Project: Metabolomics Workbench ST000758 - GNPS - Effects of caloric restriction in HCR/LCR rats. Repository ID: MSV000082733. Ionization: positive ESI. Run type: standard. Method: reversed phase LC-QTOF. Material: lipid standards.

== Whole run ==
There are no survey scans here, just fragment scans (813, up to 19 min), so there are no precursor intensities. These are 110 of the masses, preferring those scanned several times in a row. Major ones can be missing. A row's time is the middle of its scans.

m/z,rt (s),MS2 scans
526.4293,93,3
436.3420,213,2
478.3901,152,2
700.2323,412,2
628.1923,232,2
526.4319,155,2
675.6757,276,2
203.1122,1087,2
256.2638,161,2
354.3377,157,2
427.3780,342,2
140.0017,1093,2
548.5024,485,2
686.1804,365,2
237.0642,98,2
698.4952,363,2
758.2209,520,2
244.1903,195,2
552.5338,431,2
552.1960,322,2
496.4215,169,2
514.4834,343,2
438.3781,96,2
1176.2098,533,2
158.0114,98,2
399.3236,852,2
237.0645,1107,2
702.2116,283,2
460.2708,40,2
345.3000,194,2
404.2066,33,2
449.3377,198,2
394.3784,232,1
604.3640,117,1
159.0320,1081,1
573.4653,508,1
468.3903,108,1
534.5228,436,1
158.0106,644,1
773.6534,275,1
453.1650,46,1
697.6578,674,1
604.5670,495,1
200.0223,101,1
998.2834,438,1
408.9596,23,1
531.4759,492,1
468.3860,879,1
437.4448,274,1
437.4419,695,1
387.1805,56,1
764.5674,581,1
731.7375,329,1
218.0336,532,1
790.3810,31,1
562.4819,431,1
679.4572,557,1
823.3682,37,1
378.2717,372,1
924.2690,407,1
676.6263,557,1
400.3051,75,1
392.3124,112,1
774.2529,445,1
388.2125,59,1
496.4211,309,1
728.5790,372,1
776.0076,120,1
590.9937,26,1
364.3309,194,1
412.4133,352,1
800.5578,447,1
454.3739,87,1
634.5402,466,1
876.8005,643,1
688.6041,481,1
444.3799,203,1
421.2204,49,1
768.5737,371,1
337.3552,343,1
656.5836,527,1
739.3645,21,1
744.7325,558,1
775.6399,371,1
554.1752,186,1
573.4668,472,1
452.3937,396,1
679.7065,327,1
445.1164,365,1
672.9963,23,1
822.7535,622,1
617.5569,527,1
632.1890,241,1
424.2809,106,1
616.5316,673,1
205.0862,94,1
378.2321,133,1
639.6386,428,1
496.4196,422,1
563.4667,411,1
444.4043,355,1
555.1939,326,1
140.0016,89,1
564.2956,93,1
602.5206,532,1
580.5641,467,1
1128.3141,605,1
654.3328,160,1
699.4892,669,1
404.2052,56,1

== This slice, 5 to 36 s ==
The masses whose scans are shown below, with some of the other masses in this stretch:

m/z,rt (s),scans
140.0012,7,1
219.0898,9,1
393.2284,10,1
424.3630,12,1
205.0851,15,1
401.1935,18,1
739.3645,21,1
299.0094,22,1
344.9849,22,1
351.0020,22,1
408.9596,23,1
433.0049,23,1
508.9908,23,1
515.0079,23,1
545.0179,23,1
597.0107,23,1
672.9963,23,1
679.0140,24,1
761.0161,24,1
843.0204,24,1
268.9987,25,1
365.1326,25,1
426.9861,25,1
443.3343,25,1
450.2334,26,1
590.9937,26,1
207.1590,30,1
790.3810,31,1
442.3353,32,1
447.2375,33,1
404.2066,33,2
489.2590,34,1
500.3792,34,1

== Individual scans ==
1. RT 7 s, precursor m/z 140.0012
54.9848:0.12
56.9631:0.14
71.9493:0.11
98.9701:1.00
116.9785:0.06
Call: Reads as inorganic or metal-containing ion. Confidence 0.80.

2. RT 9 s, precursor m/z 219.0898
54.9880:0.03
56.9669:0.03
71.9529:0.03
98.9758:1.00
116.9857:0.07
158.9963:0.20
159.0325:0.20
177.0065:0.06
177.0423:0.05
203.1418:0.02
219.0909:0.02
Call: Reads as metal adduct ion. Confidence 0.71.

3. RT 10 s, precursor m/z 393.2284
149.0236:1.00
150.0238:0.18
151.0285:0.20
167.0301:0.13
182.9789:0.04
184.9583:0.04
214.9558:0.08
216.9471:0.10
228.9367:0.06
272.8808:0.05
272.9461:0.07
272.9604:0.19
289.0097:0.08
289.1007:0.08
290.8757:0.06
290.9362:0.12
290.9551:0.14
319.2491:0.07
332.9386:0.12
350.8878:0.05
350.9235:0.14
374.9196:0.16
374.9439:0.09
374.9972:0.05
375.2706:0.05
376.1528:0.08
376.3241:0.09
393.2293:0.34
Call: Tentative composition C22H33O6+. This scan alone may not settle the call.

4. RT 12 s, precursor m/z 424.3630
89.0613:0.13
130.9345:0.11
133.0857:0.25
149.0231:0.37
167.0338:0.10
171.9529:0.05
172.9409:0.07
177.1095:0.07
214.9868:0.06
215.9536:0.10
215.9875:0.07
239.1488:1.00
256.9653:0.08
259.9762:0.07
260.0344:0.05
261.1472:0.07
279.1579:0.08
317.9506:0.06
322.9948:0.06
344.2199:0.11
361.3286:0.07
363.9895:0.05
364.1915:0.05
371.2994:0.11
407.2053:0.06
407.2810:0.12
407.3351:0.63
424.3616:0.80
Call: [M+NH4]+ of C22H46O6; a weak lead is Laureth-5, CCCCCCCCCCCCOCCOCCOCCOCCOCCO or something close to it. This scan alone may not settle the call. Confidence 0.62.
Peak formulas, by exact mass: m/z 239.1488 C10H23O6+ | m/z 407.3351 C22H47O6+ | m/z 424.3616 precursor

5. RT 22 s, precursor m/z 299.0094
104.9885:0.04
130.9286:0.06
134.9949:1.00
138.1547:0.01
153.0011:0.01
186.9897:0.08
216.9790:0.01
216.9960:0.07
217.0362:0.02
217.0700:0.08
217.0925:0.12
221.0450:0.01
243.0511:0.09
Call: Ranked ion formulas (unconfirmed): C7H12N2O7PS+ 0.10.

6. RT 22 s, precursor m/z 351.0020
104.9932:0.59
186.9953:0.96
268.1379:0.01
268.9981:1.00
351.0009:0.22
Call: Reads as salt cluster ion (C8H12O8Na5+). Confidence 0.88.

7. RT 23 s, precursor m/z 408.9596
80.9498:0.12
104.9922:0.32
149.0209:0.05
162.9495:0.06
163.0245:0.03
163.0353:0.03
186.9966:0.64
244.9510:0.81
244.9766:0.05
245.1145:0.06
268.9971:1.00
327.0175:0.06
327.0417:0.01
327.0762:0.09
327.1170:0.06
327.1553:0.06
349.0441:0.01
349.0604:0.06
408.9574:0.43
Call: Reads as salt cluster ion (C8H12O8ClNa6+). Confidence 0.92.

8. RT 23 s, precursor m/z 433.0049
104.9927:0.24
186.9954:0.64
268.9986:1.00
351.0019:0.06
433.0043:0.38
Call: Reads as salt cluster ion (C10H15O10Na6+). Confidence 0.83.

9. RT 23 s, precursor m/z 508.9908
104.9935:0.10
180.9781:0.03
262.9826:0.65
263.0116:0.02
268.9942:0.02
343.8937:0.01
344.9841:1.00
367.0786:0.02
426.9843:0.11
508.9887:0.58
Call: Reads as inorganic or metal-containing ion. Confidence 0.80.

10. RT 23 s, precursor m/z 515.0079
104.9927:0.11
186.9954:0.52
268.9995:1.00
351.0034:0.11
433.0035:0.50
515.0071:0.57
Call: Reads as salt cluster ion (C12H18O12Na7+). Confidence 0.92.

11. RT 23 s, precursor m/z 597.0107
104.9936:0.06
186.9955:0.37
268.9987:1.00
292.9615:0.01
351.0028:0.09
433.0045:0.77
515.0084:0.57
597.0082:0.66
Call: Reads as salt cluster ion (C14H21O14Na8+). Confidence 0.87.

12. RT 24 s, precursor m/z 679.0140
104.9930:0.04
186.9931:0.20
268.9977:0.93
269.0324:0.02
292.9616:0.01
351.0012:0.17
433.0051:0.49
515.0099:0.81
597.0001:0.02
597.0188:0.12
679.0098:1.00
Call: Reads as salt cluster ion (C16H24O16Na9+). Confidence 0.87.

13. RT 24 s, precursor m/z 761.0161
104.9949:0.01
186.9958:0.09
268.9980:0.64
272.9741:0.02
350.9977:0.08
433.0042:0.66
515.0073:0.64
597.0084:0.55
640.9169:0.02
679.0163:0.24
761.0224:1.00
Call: Reads as salt cluster ion (C18H27O18Na10+). Confidence 0.86.

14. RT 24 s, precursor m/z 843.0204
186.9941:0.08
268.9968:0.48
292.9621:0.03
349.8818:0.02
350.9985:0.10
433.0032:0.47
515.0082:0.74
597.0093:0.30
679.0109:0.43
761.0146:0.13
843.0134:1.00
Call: Reads as salt cluster ion (C20H30O20Na11+). Confidence 0.83.

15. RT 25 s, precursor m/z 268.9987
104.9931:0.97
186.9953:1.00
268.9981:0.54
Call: Reads as salt cluster ion (C6H9O6Na4+). Confidence 0.97.

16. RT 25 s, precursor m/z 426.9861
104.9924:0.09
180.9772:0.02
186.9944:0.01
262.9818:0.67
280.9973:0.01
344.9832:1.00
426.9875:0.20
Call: Reads as inorganic or metal-containing ion. Confidence 0.80.

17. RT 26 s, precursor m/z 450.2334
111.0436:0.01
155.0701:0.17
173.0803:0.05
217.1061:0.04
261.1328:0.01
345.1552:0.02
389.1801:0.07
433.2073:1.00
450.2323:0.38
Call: Likely 1,4,7,14,17,20-hexaoxacyclohexacosane-8,13,21,26-tetrone, O=C1CCCCC(=O)OCCOCCOC(=O)CCCCC(=O)OCCOCCO1 (C20H32O10, [M+NH4]+). Confidence 0.74. Class: Carboxylic acids and derivatives.
Peak formulas, by exact mass: m/z 155.0701 C8H11O3+ | m/z 173.0803 C8H13O4+ | m/z 217.1061 C10H17O5+ | m/z 389.1801 C18H29O9+ | m/z 433.2073 C20H33O10+ | m/z 450.2323 precursor
Chance of each structure for C20H32O10 [M+NH4]+: 1,4,7,14,17,20-hexaoxacyclohexacosane-8,13,21,26-tetrone, O=C1CCCCC(=O)OCCOCCOC(=O)CCCCC(=O)OCCOCCO1, p=0.74 | other, p=0.26

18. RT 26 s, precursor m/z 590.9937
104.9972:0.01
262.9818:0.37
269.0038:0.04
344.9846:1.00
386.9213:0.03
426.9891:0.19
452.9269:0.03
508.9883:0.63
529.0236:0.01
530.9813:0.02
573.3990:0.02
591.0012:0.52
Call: Reads as inorganic or metal-containing ion. Confidence 0.80.

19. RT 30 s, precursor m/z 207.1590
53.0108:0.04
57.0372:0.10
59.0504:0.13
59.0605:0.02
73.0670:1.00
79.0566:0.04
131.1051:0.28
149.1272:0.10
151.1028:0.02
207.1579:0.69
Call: The ion is C10H23O4+. This scan alone may not settle the call. Much of the strong signal is not assigned to this ion.

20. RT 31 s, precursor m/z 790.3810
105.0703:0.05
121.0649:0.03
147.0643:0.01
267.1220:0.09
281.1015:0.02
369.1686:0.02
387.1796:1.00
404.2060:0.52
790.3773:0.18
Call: Tentative composition C44H56NO12+. This ion alone may not settle the call. Confidence 0.55.
Peak formulas, by exact mass: m/z 105.0703 C8H9+ | m/z 267.1220 C14H19O5+ | m/z 387.1796 C22H27O6+ | m/z 404.2060 C22H30NO6+ | m/z 790.3773 precursor

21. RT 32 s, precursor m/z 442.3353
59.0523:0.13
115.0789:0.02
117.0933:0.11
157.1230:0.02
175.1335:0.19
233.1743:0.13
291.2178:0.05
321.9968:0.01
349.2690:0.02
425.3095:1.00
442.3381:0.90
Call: [M+NH4]+ of C21H44O8; probably PPG (7), CC(O)COC(C)COC(C)COC(C)COC(C)COC(C)COC(C)CO or a near isomer. Confidence 0.78. Class: Organooxygen compounds.
Peak formulas, by exact mass: m/z 175.1335 C9H19O3+ | m/z 233.1743 C12H25O4+ | m/z 425.3095 C21H45O8+ | m/z 442.3381 precursor
Chance of each structure for C21H44O8 [M+NH4]+: PPG (7), CC(O)COC(C)COC(C)COC(C)COC(C)COC(C)COC(C)CO, p=0.41 | CC(O)COCC(C)OCC(C)OCC(C)OCC(C)OCC(C)OCC(C)O, p=0.07 | OCCCOCCCOCCCOCCCOCCCOCCCOCCCO, p=0.06 | other, p=0.46

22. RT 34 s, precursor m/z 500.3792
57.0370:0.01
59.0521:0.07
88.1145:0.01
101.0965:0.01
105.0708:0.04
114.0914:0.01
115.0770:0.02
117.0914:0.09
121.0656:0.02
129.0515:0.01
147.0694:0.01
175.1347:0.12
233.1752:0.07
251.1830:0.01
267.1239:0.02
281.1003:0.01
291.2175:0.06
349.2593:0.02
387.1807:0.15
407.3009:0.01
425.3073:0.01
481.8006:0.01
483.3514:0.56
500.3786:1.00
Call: The ion is C24H54NO9+. Confidence 0.98. Class: Organooxygen compounds.
Peak formulas, by exact mass: m/z 105.0708 C8H9+ | m/z 117.0914 C6H13O2+ | m/z 121.0656 C8H9O+ | m/z 175.1347 C12H17N+• | m/z 233.1752 C12H25O4+ | m/z 483.3514 C24H51O9+ | m/z 500.3786 precursor

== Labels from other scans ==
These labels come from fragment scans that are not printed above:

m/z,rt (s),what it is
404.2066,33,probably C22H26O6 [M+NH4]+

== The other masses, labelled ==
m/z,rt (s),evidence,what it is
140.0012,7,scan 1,probably an inorganic or metal-containing ion
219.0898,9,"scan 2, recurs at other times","probably a metal adduct ion (perhaps background, or a peak's tail)"
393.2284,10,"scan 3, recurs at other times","tentatively C22H33O6+ (perhaps background, or a peak's tail)"
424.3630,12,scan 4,"tentatively Laureth-5 or an isomer, C22H46O6 [M+NH4]+, usually a lab contaminant"
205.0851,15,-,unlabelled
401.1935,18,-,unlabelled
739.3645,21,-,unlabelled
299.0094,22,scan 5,unlabelled
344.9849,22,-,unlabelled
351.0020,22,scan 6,probably a salt cluster ion
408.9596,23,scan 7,probably a salt cluster ion
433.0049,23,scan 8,probably a salt cluster ion
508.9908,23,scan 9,probably an inorganic or metal-containing ion
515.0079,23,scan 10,probably a salt cluster ion
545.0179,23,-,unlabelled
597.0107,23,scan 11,probably a salt cluster ion
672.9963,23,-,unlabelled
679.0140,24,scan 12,probably a salt cluster ion
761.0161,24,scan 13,probably a salt cluster ion
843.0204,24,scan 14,probably a salt cluster ion
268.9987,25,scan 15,probably a salt cluster ion
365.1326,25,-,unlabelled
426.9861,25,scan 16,probably an inorganic or metal-containing ion
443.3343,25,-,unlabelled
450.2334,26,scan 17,"likely 1,4,7,14,17,20-hexaoxacyclohexacosane-8,13,21,26-tetrone, C20H32O10 [M+NH4]+, usually a lab contaminant"
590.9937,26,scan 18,probably an inorganic or metal-containing ion
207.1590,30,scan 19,probably C10H23O4+ (the spectrum may be mixed)
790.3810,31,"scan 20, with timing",probably [2M+NH4]+ of the molecule that gives 404.2066 (C22H26O6)
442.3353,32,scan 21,"likely PPG (7) or an isomer, C21H44O8 [M+NH4]+, usually a lab contaminant"
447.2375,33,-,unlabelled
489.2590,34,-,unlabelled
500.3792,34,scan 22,C24H54NO9+

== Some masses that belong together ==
- At 33 s, 2 masses probably come from one molecule, C22H26O6: 404.2066 [M+NH4]+ and 790.3810 [2M+NH4]+.